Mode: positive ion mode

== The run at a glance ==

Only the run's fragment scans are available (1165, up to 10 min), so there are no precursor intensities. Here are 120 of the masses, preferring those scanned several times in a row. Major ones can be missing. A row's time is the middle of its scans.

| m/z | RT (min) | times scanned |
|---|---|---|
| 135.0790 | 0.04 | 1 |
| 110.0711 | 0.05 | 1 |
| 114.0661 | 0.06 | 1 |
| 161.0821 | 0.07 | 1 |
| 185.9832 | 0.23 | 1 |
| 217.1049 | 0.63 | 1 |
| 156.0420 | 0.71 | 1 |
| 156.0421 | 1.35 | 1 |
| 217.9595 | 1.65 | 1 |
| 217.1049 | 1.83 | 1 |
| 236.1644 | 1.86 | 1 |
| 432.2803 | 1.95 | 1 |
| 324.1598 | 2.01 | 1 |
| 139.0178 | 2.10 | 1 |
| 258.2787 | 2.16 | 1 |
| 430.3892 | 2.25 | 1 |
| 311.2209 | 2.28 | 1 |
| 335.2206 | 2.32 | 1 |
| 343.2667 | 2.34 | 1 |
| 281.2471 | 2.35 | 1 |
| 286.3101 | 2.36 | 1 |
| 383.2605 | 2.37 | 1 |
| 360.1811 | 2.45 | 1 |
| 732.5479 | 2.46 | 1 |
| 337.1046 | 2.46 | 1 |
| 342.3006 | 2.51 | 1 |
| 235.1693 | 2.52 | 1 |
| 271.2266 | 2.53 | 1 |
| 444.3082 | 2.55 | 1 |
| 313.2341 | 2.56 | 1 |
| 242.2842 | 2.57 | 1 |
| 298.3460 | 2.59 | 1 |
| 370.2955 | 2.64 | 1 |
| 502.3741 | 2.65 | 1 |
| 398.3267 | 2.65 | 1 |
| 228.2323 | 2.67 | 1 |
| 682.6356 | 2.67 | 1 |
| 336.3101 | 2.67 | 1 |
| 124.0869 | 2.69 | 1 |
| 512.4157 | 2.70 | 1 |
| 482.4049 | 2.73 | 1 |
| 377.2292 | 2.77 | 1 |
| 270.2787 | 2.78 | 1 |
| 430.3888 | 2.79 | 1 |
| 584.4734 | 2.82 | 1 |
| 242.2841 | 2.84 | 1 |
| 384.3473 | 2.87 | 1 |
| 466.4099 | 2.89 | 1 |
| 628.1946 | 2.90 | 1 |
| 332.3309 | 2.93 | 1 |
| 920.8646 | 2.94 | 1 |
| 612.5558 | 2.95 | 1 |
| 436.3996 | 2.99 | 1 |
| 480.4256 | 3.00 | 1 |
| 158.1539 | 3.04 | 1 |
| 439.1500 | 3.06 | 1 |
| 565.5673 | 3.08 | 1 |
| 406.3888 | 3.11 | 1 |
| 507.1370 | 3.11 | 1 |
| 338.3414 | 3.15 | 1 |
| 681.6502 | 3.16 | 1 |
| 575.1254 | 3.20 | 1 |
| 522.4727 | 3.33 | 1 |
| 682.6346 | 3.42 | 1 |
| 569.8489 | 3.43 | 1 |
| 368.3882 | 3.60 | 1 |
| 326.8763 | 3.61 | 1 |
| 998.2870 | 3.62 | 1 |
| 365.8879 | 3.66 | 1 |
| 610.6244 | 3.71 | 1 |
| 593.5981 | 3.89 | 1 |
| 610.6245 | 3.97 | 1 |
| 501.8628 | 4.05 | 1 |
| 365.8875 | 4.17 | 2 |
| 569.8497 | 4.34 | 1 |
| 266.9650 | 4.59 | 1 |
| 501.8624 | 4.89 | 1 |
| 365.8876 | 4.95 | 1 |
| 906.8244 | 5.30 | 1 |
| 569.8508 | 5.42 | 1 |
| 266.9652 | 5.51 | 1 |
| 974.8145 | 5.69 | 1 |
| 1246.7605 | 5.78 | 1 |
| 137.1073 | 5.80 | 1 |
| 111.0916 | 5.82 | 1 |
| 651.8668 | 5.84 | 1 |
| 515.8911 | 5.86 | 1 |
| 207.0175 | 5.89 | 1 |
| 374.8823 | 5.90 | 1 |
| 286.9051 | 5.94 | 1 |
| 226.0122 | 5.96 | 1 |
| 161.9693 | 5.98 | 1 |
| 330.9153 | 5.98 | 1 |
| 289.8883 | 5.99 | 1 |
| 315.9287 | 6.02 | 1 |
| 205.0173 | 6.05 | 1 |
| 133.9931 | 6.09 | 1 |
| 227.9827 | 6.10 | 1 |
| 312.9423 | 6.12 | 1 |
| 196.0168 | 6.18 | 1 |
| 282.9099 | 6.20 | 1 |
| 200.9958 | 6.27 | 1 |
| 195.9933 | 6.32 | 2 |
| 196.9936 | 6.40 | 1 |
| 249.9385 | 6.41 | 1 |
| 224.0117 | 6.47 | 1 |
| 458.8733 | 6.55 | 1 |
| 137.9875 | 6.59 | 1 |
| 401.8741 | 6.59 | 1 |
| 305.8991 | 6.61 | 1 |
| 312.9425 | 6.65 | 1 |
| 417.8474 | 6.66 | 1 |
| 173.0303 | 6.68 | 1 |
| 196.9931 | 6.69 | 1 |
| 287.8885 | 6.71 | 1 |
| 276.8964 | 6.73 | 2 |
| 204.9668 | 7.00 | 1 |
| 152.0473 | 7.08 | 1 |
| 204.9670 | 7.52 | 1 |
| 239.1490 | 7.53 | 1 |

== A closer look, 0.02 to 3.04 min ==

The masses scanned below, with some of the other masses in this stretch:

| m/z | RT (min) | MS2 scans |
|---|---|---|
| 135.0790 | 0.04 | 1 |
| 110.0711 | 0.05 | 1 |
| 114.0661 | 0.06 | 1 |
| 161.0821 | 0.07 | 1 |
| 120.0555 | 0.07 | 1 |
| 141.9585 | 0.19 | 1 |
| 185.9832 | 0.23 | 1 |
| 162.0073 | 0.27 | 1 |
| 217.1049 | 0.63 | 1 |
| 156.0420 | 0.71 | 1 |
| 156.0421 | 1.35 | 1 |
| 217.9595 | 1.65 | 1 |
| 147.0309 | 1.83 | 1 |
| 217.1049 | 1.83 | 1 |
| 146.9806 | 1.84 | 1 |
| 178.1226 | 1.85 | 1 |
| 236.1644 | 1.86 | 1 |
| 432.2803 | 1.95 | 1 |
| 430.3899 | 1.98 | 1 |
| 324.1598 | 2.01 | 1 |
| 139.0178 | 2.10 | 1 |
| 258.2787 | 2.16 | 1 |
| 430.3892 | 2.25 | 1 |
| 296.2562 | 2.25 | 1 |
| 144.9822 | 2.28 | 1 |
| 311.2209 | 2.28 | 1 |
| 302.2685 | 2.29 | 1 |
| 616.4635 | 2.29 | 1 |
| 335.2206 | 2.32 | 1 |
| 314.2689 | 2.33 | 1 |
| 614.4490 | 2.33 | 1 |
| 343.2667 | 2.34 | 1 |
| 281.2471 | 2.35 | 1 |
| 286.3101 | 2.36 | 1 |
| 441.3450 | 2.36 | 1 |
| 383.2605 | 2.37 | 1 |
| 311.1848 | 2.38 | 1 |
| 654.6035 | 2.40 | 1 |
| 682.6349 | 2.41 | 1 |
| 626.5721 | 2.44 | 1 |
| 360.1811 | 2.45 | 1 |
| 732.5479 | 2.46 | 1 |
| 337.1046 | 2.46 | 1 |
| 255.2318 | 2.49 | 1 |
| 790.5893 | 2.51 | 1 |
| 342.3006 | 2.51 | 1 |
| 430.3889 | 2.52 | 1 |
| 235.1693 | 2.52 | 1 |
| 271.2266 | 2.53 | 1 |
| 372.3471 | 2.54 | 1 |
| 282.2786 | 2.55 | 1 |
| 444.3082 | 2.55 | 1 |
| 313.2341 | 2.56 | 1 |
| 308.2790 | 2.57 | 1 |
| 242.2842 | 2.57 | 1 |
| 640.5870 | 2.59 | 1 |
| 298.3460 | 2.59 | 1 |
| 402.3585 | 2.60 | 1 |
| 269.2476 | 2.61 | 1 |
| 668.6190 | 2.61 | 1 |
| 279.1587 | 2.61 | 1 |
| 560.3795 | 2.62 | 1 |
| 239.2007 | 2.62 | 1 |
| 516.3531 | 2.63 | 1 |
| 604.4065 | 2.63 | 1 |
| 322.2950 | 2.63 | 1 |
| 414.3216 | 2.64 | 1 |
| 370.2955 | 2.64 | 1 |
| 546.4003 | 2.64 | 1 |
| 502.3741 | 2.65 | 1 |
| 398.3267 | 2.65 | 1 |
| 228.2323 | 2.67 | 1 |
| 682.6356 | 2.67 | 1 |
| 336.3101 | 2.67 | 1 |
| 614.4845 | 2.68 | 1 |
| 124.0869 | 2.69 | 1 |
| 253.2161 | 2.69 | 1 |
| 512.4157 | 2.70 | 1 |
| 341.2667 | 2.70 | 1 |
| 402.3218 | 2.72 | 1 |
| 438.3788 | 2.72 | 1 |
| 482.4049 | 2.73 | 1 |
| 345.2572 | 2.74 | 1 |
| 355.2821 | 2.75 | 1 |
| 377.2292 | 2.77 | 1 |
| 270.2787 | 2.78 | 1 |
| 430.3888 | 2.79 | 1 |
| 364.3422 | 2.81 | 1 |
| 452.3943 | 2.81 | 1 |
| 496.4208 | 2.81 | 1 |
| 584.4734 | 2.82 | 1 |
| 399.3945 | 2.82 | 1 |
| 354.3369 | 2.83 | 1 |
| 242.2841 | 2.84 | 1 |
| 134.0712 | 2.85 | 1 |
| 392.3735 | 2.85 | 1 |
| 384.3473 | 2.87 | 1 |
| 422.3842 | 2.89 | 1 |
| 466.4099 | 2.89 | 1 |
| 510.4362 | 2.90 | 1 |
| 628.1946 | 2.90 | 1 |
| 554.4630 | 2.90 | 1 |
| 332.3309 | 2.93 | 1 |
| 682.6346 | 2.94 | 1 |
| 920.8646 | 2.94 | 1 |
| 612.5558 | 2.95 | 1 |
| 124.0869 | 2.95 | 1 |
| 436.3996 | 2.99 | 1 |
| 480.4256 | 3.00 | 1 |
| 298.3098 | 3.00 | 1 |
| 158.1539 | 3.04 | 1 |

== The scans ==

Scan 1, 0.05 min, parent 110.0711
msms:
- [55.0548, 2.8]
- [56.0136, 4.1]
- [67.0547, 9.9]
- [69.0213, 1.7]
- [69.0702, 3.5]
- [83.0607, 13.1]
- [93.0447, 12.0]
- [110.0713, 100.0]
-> Likely formula C5H7N3 ([M+H]+, ion C5H8N3+).
Peak formulas, by exact mass:
  55.0548 C4H7+
  83.0607 C4H7N2+
  93.0447 C5H5N2+
  110.0713 precursor
Possible structures for C5H7N3 [M+H]+ (probability):
  3,4-diaminopyridine, N=c1cc[nH]cc1N: 31%
  3-imino-2H-pyridin-5-amine, N=C1C=C(N)C=NC1: 4%
  not listed: 65%

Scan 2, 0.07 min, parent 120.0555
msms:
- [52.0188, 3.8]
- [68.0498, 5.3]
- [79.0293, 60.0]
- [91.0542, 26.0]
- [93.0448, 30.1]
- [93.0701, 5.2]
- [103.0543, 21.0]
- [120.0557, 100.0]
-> Composition C6H6N3+; not identified further.
Peak formulas, by exact mass:
  52.0188 C3H2N+
  79.0293 C4H3N2+
  93.0448 C5H5N2+
  120.0557 precursor

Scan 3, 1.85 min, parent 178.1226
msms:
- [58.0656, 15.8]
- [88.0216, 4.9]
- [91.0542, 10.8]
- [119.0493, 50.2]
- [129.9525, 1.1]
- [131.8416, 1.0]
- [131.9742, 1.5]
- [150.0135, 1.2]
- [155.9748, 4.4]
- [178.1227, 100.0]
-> Composition C11H16NO+; not identified further. Class: Benzene and substituted derivatives.
Peak formulas, by exact mass:
  58.0656 C3H8N+
  91.0542 C7H7+
  119.0493 C8H7O+
  178.1227 precursor
Possible structures for C11H16NO [M]+ (probability):
  (3-formylphenyl)methyl-trimethylazanium, C[N+](C)(C)Cc1cccc(C=O)c1: 34%
  (2-formylphenyl)methyl-trimethylazanium, C[N+](C)(C)Cc1ccccc1C=O: 27%
  trimethyl(phenacyl)azanium, C[N+](C)(C)CC(=O)c1ccccc1: 16%
  (4-formylphenyl)methyl-trimethylazanium, C[N+](C)(C)Cc1ccc(C=O)cc1: 4%
  not listed: 19%

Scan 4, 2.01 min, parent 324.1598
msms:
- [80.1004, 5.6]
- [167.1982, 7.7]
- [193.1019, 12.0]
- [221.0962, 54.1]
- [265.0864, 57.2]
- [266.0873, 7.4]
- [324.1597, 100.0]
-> Composition C20H22NO3+; not identified further.
Peak formulas, by exact mass:
  193.1019 C15H13+
  221.0962 C16H13O+
  265.0864 C17H13O3+
  324.1597 precursor

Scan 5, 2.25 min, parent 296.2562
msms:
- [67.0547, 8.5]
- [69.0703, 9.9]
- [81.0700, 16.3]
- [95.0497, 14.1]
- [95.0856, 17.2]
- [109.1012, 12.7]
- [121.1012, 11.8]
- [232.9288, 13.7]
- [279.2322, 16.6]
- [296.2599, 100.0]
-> Formula: undetermined. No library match.

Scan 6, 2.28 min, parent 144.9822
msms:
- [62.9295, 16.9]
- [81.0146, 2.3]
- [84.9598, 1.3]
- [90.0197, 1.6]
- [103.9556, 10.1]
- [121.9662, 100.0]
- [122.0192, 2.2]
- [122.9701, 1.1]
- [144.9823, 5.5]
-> Likely inorganic or metal-containing ion.

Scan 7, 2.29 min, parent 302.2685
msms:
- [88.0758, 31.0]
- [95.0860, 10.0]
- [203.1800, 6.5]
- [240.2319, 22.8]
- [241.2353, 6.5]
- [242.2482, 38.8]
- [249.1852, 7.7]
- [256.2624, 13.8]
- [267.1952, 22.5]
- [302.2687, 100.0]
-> Likely formula C17H35NO3 ([M+H]+, ion C17H36NO3+).
Peak formulas, by exact mass:
  88.0758 C4H10NO+
  95.0860 C7H11+
  203.1800 C15H23+
  240.2319 C15H30NO+
  242.2482 C15H32NO+
  256.2624 C16H34NO+
  302.2687 precursor

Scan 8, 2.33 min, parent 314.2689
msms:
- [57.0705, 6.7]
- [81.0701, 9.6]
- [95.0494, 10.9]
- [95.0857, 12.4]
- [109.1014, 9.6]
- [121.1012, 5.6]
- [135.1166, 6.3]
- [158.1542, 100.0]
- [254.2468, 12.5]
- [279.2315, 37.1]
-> Composition C18H36NO3+; not identified further.
Peak formulas, by exact mass:
  57.0705 C4H9+
  81.0701 C6H9+
  95.0494 C6H7O+
  95.0857 C7H11+
  109.1014 C8H13+
  121.1012 C9H13+
  135.1166 C10H15+
  158.1542 C9H20NO+
  254.2468 C16H32NO+
  279.2315 C18H31O2+

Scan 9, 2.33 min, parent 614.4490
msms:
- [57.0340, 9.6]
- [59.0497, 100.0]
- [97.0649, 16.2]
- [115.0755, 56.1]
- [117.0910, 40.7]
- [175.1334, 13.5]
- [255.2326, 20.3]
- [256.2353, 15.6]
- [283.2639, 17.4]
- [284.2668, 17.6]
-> Likely formula C30H60O11 ([M+NH4]+, ion C30H64NO11+). Class: Organooxygen compounds.
Peak formulas, by exact mass:
  57.0340 C3H5O+
  59.0497 C3H7O+
  97.0649 C6H9O+
  115.0755 C6H11O2+
  117.0910 C6H13O2+
  175.1334 C9H19O3+
  255.2326 C16H31O2+
  283.2639 C18H35O2+
Possible structures for C30H60O11 [M+NH4]+ (probability):
  CC(O)COC(C)COC(C)COC(C)COC(C)COC(C)COC(C)COC(C)COC(C)COCC1CO1 (in silico): 16%
  CC(CO)OCC(C)OCC(C)OCC(C)OCC(C)OCC(C)OCC(C)OCC(C)OCC(C)OCC1CO1 (in silico): 6%
  not listed: 78%

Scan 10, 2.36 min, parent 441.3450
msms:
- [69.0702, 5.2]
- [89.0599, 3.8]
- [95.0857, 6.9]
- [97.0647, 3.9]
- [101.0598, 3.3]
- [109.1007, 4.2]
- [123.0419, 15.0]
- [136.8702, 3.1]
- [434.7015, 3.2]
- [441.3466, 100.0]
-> Composition C26H46N2NaO2+; not identified further. Another ion of the same compound would help confirm this.
Peak formulas, by exact mass:
  69.0702 C5H9+
  95.0857 C7H11+
  97.0647 C6H9O+
  101.0598 C5H9O2+
  109.1007 C8H13+
  123.0419 C5H8NaO2+
  441.3466 precursor

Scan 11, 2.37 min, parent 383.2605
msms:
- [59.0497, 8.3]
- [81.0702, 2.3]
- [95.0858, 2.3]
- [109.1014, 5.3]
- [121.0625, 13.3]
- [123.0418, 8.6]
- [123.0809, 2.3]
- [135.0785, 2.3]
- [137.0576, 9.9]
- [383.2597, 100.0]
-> Ion formula probably C25H35O3+.

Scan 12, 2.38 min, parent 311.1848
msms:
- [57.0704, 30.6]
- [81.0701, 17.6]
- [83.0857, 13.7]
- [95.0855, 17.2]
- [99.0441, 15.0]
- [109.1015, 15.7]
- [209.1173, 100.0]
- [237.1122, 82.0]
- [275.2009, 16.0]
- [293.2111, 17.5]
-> Ion formula probably C17H27O5+.
Peak formulas, by exact mass:
  57.0704 C4H9+
  81.0701 C6H9+
  83.0857 C6H11+
  95.0855 C7H11+
  99.0441 C5H7O2+
  109.1015 C8H13+
  209.1173 C12H17O3+
  237.1122 C13H17O4+

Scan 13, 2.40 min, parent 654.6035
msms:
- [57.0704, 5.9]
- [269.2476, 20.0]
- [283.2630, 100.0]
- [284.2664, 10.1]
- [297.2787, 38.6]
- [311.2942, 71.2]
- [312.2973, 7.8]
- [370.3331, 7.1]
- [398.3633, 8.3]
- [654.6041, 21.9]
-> Ion formula probably C40H80NO5+.
Peak formulas, by exact mass:
  57.0704 C4H9+
  269.2476 C17H33O2+
  283.2630 C18H35O2+
  297.2787 C19H37O2+
  311.2942 C20H39O2+
  370.3331 C22H44NO3+
  398.3633 C24H48NO3+
  654.6041 precursor

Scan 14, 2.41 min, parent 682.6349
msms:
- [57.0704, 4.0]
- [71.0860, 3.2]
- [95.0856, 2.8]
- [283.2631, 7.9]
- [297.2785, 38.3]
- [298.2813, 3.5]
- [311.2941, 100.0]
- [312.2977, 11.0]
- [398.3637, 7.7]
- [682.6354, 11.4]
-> Ion formula probably C42H84NO5+.
Peak formulas, by exact mass:
  283.2631 C18H35O2+
  297.2785 C19H37O2+
  311.2941 C20H39O2+
  398.3637 C24H48NO3+
  682.6354 precursor

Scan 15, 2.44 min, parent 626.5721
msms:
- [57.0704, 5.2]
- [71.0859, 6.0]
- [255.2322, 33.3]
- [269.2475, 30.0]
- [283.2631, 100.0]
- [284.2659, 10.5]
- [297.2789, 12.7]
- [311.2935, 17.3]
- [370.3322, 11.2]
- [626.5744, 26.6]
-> Ranked ion formulas (unconfirmed): C38H76NO5+, score 0.88. The first would be C38H72O5 as [M+NH4]+. Under C38H76NO5+: fragments: 370.3322 C22H44NO3+, 311.2935 C20H39O2+, 297.2789 C19H37O2+, 283.2631 C18H35O2+, 269.2475 C17H33O2+, 255.2322 C16H31O2+, 71.0859 C5H11+, 57.0704 C4H9+. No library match.

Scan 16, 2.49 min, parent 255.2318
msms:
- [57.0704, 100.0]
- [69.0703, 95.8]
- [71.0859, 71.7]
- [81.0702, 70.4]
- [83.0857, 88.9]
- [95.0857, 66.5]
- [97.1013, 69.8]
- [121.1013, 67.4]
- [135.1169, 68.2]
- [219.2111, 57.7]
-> Composition C16H31O2+; not identified further. Class: Fatty Acyls.
Peak formulas, by exact mass:
  57.0704 C4H9+
  69.0703 C5H9+
  71.0859 C5H11+
  81.0702 C6H9+
  83.0857 C6H11+
  95.0857 C7H11+
  97.1013 C7H13+
  121.1013 C9H13+
  135.1169 C10H15+
  219.2111 C16H27+

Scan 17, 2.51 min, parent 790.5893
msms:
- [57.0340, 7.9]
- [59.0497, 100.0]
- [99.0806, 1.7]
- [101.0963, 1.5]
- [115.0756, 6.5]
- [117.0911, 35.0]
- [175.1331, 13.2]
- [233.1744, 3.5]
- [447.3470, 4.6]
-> Likely formula C39H80O14 ([M+NH4]+, ion C39H84NO14+).
Peak formulas, by exact mass:
  57.0340 C3H5O+
  59.0497 C3H7O+
  115.0756 C6H11O2+
  117.0911 C6H13O2+
  175.1331 C9H19O3+
Possible structures for C39H80O14 [M+NH4]+ (probability):
  CC(O)COC(C)COC(C)COC(C)COC(C)COC(C)COC(C)COC(C)COC(C)COC(C)COC(C)COC(C)COC(C)CO: 54%
  not listed: 46%

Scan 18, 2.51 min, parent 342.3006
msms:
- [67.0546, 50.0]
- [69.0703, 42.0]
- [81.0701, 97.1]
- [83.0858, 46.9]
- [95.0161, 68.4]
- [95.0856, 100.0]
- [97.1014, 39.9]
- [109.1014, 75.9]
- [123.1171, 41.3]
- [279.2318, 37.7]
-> Likely formula C20H36O3 ([M+NH4]+, ion C20H40NO3+).
Peak formulas, by exact mass:
  67.0546 C5H7+
  69.0703 C5H9+
  81.0701 C6H9+
  83.0858 C6H11+
  95.0856 C7H11+
  97.1014 C7H13+
  109.1014 C8H13+
  123.1171 C9H15+
  279.2318 C18H31O2+

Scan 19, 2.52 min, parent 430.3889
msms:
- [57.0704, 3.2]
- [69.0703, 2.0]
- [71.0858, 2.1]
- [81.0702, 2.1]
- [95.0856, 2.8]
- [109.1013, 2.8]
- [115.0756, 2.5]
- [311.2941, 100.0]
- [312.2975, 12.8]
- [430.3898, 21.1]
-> Composition C25H52NO4+; not identified further.
Peak formulas, by exact mass:
  311.2941 C20H39O2+
  430.3898 precursor
Possible structures for C25H52NO4 [M]+ (probability):
  bis(2-hydroxyethyl)-methyl-(2-octadecanoyloxyethyl)azanium, CCCCCCCCCCCCCCCCCC(=O)OCC[N+](C)(CCO)CCO: 36%
  not listed: 64%

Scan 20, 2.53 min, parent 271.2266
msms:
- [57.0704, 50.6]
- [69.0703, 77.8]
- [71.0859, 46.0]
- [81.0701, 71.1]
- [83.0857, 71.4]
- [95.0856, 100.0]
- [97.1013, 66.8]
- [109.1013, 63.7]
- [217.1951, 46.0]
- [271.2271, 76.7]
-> Composition C16H31O3+; not identified further.
Peak formulas, by exact mass:
  57.0704 C4H9+
  69.0703 C5H9+
  71.0859 C5H11+
  81.0701 C6H9+
  83.0857 C6H11+
  95.0856 C7H11+
  97.1013 C7H13+
  109.1013 C8H13+
  217.1951 C16H25+
  271.2271 precursor

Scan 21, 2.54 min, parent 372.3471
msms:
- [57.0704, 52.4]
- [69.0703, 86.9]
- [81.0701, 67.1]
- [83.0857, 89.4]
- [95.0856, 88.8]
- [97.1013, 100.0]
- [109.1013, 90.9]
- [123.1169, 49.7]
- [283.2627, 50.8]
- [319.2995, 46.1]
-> Composition C22H46NO3+; not identified further.
Peak formulas, by exact mass:
  57.0704 C4H9+
  69.0703 C5H9+
  81.0701 C6H9+
  83.0857 C6H11+
  95.0856 C7H11+
  97.1013 C7H13+
  109.1013 C8H13+
  123.1169 C9H15+
  283.2627 C18H35O2+
  319.2995 C22H39O+

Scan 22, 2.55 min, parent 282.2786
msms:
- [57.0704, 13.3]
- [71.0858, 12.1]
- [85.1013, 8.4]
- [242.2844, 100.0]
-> Ion formula probably C18H36NO+. Another ion of the same compound would help confirm this.
Peak formulas, by exact mass:
  57.0704 C4H9+
  71.0858 C5H11+
  85.1013 C6H13+

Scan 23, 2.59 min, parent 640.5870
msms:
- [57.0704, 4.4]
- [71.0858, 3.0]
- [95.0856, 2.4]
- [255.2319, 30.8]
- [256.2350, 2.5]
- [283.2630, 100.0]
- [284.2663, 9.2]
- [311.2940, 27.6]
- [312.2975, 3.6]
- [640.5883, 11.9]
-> Ion formula probably C39H78NO5+.
Peak formulas, by exact mass:
  57.0704 C4H9+
  255.2319 C16H31O2+
  283.2630 C18H35O2+
  311.2940 C20H39O2+
  640.5883 precursor

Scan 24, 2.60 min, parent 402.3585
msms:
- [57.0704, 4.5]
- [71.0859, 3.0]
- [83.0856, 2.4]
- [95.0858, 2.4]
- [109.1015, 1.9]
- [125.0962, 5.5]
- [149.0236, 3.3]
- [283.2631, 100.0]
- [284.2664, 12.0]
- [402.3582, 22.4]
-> Composition C23H48NO4+; not identified further.
Peak formulas, by exact mass:
  57.0704 C4H9+
  125.0962 C8H13O+
  283.2631 C18H35O2+
  402.3582 precursor
Possible structures for C23H48NO4 [M]+ (probability):
  2-hexadecanoyloxyethyl-bis(2-hydroxyethyl)-methylazanium, CCCCCCCCCCCCCCCC(=O)OCC[N+](C)(CCO)CCO: 37%
  not listed: 63%

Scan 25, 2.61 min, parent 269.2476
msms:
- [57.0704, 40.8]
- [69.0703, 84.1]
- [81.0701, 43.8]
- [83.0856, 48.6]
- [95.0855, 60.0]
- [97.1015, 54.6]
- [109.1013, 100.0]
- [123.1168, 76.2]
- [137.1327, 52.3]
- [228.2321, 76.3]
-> Composition C17H33O2+; not identified further.
Peak formulas, by exact mass:
  57.0704 C4H9+
  69.0703 C5H9+
  81.0701 C6H9+
  83.0856 C6H11+
  95.0855 C7H11+
  97.1015 C7H13+
  109.1013 C8H13+
  123.1168 C9H15+
  137.1327 C10H17+

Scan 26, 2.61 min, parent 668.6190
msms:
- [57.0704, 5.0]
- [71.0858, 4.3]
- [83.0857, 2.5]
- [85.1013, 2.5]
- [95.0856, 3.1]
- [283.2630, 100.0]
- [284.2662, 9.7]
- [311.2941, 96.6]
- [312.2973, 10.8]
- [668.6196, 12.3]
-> Ion formula probably C41H82NO5+.
Peak formulas, by exact mass:
  57.0704 C4H9+
  71.0858 C5H11+
  283.2630 C18H35O2+
  311.2941 C20H39O2+
  668.6196 precursor

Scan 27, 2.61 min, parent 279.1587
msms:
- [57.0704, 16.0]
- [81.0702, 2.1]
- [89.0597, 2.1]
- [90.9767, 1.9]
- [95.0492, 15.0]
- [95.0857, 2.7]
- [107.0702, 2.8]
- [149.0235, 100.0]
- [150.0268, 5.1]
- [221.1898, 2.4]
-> Likely formula C16H22O4 ([M+H]+, ion C16H23O4+). Class: Benzene and substituted derivatives.
Peak formulas, by exact mass:
  57.0704 C4H9+
  95.0492 C6H7O+
  149.0235 C8H5O3+

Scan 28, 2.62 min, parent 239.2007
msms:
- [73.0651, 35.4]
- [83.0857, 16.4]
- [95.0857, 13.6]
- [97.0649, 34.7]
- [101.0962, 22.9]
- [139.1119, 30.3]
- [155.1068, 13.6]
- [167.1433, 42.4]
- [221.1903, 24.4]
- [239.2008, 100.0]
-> Composition C15H27O2+; not identified further.
Peak formulas, by exact mass:
  73.0651 C4H9O+
  83.0857 C6H11+
  95.0857 C7H11+
  97.0649 C6H9O+
  101.0962 C6H13O+
  139.1119 C9H15O+
  155.1068 C9H15O2+
  167.1433 C11H19O+
  221.1903 C15H25O+
  239.2008 precursor

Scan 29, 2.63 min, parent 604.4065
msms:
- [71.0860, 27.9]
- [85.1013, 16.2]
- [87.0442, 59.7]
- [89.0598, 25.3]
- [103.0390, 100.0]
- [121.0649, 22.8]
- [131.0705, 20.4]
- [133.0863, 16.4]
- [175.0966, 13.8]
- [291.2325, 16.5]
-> [M+NH4]+ of C31H54O10; a weak lead is CCCCCCCCCc1ccc(OCCOCCOCCOCCOCCOCCOCCOCC(=O)O)cc1 or something close to it. Class: Phenol ethers.
Peak formulas, by exact mass:
  71.0860 C5H11+
  85.1013 C6H13+
  87.0442 C4H7O2+
  89.0598 C4H9O2+
  103.0390 C4H7O3+
  121.0649 C8H9O+
  131.0705 C6H11O3+
  133.0863 C6H13O3+
  175.0966 C8H15O4+
  291.2325 C19H31O2+
Possible structures for C31H54O10 [M+NH4]+ (probability):
  CCCCCCCCCc1ccc(OCCOCCOCCOCCOCCOCCOCCOCC(=O)O)cc1: 22%
  CCC(C)CCC(CC)c1ccc(OCCOCCOCCOCCOCCOCCOCCOCC(=O)O)cc1: 5%
  CCCCCCC(C)(C)c1ccc(OCCOCCOCCOCCOCCOCCOCCOCC(=O)O)cc1 (in silico): 3%
  not listed: 70%

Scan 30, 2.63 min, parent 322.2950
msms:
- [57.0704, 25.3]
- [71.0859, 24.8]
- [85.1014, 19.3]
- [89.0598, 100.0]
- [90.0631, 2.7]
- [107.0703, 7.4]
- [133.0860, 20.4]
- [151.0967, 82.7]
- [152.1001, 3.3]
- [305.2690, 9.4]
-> Likely formula C17H36O4 ([M+NH4]+, ion C17H40NO4+). Class: Organooxygen compounds.
Peak formulas, by exact mass:
  57.0704 C4H9+
  71.0859 C5H11+
  85.1014 C6H13+
  107.0703 C4H11O3+
  151.0967 C6H15O4+
  305.2690 C17H37O4+
Possible structures for C17H36O4 [M+NH4]+ (probability):
  2-[2-(2-undecoxyethoxy)ethoxy]ethanol, CCCCCCCCCCCOCCOCCOCCO: 56%
  not listed: 44%

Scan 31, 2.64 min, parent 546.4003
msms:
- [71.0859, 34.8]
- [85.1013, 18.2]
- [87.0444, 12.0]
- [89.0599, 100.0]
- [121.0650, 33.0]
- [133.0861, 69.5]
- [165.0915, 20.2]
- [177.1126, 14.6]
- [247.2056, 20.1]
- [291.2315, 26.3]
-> [M+NH4]+ of C29H52O8; a weak lead is CCCCCCCCCc1ccc(OCCOCCOCCOCCOCCOCCOCCO)cc1 or something close to it. Class: Benzene and substituted derivatives.
Peak formulas, by exact mass:
  71.0859 C5H11+
  85.1013 C6H13+
  87.0444 C4H7O2+
  121.0650 C8H9O+
  165.0915 C10H13O2+
  247.2056 C17H27O+
  291.2315 C19H31O2+
Possible structures for C29H52O8 [M+NH4]+ (probability):
  CCCCCCCCCc1ccc(OCCOCCOCCOCCOCCOCCOCCO)cc1: 22%
  CCCCCCC(C)(C)c1ccc(OCCOCCOCCOCCOCCOCCOCCO)cc1: 18%
  not listed: 60%

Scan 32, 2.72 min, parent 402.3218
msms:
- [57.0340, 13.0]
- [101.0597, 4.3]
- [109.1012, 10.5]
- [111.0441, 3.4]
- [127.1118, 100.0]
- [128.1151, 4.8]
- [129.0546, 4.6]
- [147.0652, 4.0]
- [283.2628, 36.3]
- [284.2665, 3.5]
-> Likely formula C22H40O5 ([M+NH4]+, ion C22H44NO5+).
Peak formulas, by exact mass:
  57.0340 C3H5O+
  101.0597 C5H9O2+
  109.1012 C8H13+
  127.1118 C8H15O+
  129.0546 C6H9O3+
  283.2628 C18H35O2+

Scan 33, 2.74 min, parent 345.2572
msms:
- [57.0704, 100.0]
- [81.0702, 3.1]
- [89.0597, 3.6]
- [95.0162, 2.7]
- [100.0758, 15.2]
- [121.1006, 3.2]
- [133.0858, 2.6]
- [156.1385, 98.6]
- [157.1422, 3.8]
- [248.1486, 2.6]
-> Likely formula C17H33N3O4 ([M+H]+, ion C17H34N3O4+). What was isolated is the M+1 isotope of that ion.

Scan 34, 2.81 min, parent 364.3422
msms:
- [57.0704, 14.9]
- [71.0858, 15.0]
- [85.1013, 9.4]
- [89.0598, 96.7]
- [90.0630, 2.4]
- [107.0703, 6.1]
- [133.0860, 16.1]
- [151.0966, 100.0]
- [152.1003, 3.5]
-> Likely formula C20H42O4 ([M+NH4]+, ion C20H46NO4+).
Peak formulas, by exact mass:
  57.0704 C4H9+
  71.0858 C5H11+
  85.1013 C6H13+
  107.0703 C4H11O3+
  151.0966 C6H15O4+
Possible structures for C20H42O4 [M+NH4]+ (probability):
  2-[2-(2-tetradecoxyethoxy)ethoxy]ethanol, CCCCCCCCCCCCCCOCCOCCOCCO: 55%
  not listed: 45%

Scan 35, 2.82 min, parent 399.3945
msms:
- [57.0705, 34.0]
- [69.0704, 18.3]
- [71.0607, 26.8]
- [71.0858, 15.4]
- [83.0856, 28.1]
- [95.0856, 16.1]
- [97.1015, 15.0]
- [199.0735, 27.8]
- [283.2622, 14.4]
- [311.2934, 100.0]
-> Ion formula probably C24H51N2O2+.
Peak formulas, by exact mass:
  57.0705 C4H9+
  69.0704 C5H9+
  71.0607 C3H7N2+
  71.0858 C5H11+
  83.0856 C6H11+
  95.0856 C7H11+
  97.1015 C7H13+
  283.2622 C18H35O2+
  311.2934 C20H39O2+

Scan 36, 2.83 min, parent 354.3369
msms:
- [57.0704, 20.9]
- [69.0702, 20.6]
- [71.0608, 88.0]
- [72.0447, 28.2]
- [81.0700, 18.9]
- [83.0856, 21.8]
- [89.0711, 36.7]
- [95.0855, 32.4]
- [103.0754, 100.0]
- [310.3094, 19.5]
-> Composition C22H44NO2+; not identified further. A better scan would help confirm this.
Peak formulas, by exact mass:
  57.0704 C4H9+
  69.0702 C5H9+
  81.0700 C6H9+
  83.0856 C6H11+
  95.0855 C7H11+
  103.0754 C5H11O2+
  310.3094 C20H40NO+

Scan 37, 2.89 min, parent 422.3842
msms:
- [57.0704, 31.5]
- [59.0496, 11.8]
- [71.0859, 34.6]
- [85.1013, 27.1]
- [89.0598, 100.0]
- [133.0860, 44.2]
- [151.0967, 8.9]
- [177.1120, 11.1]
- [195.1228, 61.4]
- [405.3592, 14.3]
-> Likely formula C23H48O5 ([M+NH4]+, ion C23H52NO5+). Class: Organooxygen compounds.
Peak formulas, by exact mass:
  57.0704 C4H9+
  59.0496 C3H7O+
  71.0859 C5H11+
  85.1013 C6H13+
  151.0967 C6H15O4+
  195.1228 C8H19O5+
  405.3592 C23H49O5+
Possible structures for C23H48O5 [M+NH4]+ (probability):
  2-[2-[2-(2-pentadecoxyethoxy)ethoxy]ethoxy]ethanol, CCCCCCCCCCCCCCCOCCOCCOCCOCCO: 54%
  not listed: 46%

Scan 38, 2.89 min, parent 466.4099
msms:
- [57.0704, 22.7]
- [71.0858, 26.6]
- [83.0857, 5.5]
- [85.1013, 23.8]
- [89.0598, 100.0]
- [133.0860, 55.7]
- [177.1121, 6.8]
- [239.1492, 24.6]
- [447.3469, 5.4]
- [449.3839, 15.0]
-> Likely formula C25H52O6 ([M+NH4]+, ion C25H56NO6+).
Peak formulas, by exact mass:
  57.0704 C4H9+
  71.0858 C5H11+
  83.0857 C6H11+
  85.1013 C6H13+
  239.1492 C10H23O6+
  449.3839 C25H53O6+

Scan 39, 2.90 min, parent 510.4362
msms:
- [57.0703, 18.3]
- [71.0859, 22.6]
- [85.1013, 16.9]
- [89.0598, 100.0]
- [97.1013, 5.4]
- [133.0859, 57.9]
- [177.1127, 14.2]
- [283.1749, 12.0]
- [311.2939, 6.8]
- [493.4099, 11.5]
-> [M+NH4]+ of C27H56O7; a weak lead is CCCCCCCCCCCCCCCOCCOCCOCCOCCOCCOCCO or something close to it.
Peak formulas, by exact mass:
  57.0703 C4H9+
  71.0859 C5H11+
  85.1013 C6H13+
  97.1013 C7H13+
  283.1749 C12H27O7+
  493.4099 C27H57O7+
Possible structures for C27H56O7 [M+NH4]+ (probability):
  CCCCCCCCCCCCCCCOCCOCCOCCOCCOCCOCCO: 34%
  not listed: 66%

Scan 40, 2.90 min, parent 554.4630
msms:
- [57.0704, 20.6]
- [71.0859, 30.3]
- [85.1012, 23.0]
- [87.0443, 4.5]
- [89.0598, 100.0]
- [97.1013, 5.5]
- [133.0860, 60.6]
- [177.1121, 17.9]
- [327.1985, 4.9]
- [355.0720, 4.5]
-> Likely formula C29H60O8 ([M+NH4]+, ion C29H64NO8+). Class: Organooxygen compounds.
Peak formulas, by exact mass:
  57.0704 C4H9+
  71.0859 C5H11+
  85.1012 C6H13+
  87.0443 C4H7O2+
  97.1013 C7H13+

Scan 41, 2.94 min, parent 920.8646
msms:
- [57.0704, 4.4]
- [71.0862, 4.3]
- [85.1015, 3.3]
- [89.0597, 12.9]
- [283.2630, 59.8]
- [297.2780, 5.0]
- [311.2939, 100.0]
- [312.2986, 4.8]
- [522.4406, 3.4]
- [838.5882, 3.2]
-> Ion formula probably C58H114NO6+.
Peak formulas, by exact mass:
  57.0704 C4H9+
  71.0862 C5H11+
  283.2630 C18H35O2+
  297.2780 C19H37O2+
  311.2939 C20H39O2+

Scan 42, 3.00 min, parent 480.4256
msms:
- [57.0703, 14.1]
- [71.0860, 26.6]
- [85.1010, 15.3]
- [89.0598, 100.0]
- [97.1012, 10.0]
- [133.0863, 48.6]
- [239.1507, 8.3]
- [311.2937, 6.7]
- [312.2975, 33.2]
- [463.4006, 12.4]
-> Likely formula C26H54O6 ([M+NH4]+, ion C26H58NO6+). Class: Organooxygen compounds.
Peak formulas, by exact mass:
  57.0703 C4H9+
  71.0860 C5H11+
  85.1010 C6H13+
  97.1012 C7H13+
  463.4006 C26H55O6+

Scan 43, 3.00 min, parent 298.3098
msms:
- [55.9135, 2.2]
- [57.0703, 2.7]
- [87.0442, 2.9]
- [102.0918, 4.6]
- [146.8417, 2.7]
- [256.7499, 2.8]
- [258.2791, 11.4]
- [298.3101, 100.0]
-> Composition C19H40NO+; not identified further.
Peak formulas, by exact mass:
  57.0703 C4H9+
  102.0918 C5H12NO+
  258.2791 C16H36NO+
  298.3101 precursor

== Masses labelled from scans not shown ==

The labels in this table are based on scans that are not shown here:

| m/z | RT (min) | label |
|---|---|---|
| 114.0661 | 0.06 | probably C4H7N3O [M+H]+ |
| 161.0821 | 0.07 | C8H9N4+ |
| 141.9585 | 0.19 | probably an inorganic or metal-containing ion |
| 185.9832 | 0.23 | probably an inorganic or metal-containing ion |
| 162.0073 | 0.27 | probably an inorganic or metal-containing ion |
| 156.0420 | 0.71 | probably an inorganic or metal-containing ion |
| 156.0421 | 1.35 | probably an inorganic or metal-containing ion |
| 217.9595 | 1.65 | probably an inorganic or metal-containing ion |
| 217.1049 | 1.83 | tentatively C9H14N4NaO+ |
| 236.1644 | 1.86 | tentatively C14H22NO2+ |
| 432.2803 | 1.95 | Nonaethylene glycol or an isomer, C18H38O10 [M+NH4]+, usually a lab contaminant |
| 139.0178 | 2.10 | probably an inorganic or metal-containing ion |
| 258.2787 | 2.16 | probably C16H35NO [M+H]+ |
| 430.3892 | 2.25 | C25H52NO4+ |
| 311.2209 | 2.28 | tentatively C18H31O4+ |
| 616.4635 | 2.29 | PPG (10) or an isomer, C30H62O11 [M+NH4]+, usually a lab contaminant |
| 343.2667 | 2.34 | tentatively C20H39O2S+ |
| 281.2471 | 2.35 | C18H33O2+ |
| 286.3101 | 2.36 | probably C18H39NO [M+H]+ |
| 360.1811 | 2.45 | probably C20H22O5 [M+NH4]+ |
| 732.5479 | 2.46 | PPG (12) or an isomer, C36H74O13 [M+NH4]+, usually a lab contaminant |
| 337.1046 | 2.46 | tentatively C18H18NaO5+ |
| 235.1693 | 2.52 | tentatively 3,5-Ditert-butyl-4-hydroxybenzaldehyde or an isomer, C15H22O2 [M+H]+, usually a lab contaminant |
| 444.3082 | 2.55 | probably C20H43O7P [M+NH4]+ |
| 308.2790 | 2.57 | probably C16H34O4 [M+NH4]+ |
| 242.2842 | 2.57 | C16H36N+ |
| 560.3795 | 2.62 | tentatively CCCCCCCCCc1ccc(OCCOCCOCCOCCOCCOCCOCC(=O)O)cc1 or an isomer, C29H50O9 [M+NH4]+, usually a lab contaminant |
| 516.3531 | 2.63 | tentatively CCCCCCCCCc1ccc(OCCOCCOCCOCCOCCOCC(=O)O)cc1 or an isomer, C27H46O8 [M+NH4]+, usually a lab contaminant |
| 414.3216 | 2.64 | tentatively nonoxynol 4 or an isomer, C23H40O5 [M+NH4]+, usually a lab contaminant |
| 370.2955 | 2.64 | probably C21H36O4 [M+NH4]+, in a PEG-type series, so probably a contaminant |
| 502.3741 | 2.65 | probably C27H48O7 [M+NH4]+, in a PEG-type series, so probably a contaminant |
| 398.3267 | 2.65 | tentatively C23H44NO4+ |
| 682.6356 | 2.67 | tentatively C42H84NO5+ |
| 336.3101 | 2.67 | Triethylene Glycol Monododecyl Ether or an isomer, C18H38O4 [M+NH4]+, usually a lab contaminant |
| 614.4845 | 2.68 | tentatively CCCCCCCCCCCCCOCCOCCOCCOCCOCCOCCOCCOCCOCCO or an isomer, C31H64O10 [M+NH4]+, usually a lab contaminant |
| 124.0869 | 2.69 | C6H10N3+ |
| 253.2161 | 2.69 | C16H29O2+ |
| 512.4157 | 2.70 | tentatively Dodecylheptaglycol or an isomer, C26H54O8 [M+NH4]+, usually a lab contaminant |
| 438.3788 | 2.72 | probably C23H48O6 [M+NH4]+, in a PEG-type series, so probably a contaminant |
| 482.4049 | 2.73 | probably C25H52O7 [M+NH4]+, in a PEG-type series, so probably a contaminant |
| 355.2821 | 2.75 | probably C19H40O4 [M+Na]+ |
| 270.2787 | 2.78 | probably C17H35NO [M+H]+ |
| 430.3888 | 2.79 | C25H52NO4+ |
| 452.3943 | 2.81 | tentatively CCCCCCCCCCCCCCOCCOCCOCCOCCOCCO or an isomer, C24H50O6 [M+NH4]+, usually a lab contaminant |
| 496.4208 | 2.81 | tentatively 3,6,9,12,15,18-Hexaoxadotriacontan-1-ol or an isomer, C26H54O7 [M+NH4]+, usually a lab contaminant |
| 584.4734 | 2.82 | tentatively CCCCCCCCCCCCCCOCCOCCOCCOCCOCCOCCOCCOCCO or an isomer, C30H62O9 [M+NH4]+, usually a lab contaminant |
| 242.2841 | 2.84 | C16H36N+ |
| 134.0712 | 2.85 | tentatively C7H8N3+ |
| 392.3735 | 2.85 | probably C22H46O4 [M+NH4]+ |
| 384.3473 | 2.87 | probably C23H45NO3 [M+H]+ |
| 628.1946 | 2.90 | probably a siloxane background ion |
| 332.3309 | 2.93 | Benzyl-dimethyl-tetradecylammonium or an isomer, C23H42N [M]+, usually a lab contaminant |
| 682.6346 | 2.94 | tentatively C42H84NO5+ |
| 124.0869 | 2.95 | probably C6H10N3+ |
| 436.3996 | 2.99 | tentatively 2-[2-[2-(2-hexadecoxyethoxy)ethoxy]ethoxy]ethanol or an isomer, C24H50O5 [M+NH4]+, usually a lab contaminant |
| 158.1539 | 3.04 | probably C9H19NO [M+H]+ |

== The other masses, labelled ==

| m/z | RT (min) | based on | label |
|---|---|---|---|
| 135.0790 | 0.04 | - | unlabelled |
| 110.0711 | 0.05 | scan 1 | probably C5H7N3 [M+H]+ |
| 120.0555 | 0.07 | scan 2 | C6H6N3+ |
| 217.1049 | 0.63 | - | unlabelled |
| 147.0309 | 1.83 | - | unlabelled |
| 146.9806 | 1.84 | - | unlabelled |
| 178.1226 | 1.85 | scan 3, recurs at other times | C11H16NO+ (perhaps background, or a peak's tail) |
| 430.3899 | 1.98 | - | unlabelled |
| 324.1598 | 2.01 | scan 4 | C20H22NO3+ |
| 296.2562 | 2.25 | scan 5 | unlabelled |
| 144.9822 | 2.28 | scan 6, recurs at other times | probably an inorganic or metal-containing ion (perhaps background, or a peak's tail) |
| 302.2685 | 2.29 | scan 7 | probably C17H35NO3 [M+H]+ |
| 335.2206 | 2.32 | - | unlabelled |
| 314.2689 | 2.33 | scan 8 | C18H36NO3+ |
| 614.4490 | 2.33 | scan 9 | probably C30H60O11 [M+NH4]+ |
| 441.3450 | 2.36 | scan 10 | probably C26H46N2NaO2+ |
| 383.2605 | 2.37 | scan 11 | tentatively C25H35O3+ |
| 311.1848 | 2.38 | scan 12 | tentatively C17H27O5+ |
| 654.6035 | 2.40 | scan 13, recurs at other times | tentatively C40H80NO5+ (perhaps background, or a peak's tail) |
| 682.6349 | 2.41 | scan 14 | tentatively C42H84NO5+ |
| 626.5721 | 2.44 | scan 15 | unlabelled |
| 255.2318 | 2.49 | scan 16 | C16H31O2+ |
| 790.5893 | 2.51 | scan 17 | probably C39H80O14 [M+NH4]+ |
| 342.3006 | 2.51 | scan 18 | probably C20H36O3 [M+NH4]+ |
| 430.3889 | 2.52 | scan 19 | C25H52NO4+ |
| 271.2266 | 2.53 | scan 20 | C16H31O3+ |
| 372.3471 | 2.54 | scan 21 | C22H46NO3+ |
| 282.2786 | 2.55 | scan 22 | tentatively C18H36NO+ |
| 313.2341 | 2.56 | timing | probably [M+Na]+ of the molecule that gives 308.2790 (C16H34O4) |
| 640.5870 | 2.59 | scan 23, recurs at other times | tentatively C39H78NO5+ (perhaps background, or a peak's tail) |
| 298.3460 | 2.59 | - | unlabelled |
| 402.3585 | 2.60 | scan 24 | C23H48NO4+ |
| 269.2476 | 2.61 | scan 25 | C17H33O2+ |
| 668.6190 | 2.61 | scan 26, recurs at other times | tentatively C41H82NO5+ (perhaps background, or a peak's tail) |
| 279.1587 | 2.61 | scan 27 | probably C16H22O4 [M+H]+ |
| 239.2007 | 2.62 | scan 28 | C15H27O2+ |
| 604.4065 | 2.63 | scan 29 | tentatively CCCCCCCCCc1ccc(OCCOCCOCCOCCOCCOCCOCCOCC(=O)O)cc1 or an isomer, C31H54O10 [M+NH4]+, usually a lab contaminant |
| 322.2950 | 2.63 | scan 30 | probably C17H36O4 [M+NH4]+ |
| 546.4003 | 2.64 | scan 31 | tentatively CCCCCCCCCc1ccc(OCCOCCOCCOCCOCCOCCOCCO)cc1 or an isomer, C29H52O8 [M+NH4]+, usually a lab contaminant |
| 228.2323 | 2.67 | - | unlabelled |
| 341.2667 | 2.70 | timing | probably [M+Na]+ of the molecule that gives 336.3101 (Triethylene Glycol Monododecyl Ether or an isomer), usually a lab contaminant |
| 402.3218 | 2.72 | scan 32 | probably C22H40O5 [M+NH4]+ |
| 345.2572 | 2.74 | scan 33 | perhaps an isotope peak of C17H34N3O4+ |
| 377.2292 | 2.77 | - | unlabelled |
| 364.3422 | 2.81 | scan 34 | probably C20H42O4 [M+NH4]+, in a PEG-type series, so probably a contaminant |
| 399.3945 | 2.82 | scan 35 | tentatively C24H51N2O2+ |
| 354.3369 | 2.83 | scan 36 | probably C22H44NO2+ |
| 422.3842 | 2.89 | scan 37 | probably C23H48O5 [M+NH4]+, in a PEG-type series, so probably a contaminant |
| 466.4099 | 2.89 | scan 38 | probably C25H52O6 [M+NH4]+, in a PEG-type series, so probably a contaminant |
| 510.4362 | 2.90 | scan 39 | tentatively CCCCCCCCCCCCCCCOCCOCCOCCOCCOCCOCCO or an isomer, C27H56O7 [M+NH4]+, usually a lab contaminant |
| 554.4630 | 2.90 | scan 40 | probably C29H60O8 [M+NH4]+, in a PEG-type series, so probably a contaminant |
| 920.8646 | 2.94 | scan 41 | tentatively C58H114NO6+ |
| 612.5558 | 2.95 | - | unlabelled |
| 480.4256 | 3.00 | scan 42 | probably C26H54O6 [M+NH4]+ |
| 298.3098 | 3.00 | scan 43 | C19H40NO+ |

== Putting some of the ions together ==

- At 2.57 min, 2 masses probably come from one molecule, C16H34O4: 308.2790 [M+NH4]+ and 313.2341 [M+Na]+.
- At 2.67 min, 2 masses probably come from one molecule, Triethylene Glycol Monododecyl Ether or an isomer (C18H38O4), usually a lab contaminant: 336.3101 [M+NH4]+ and 341.2667 [M+Na]+.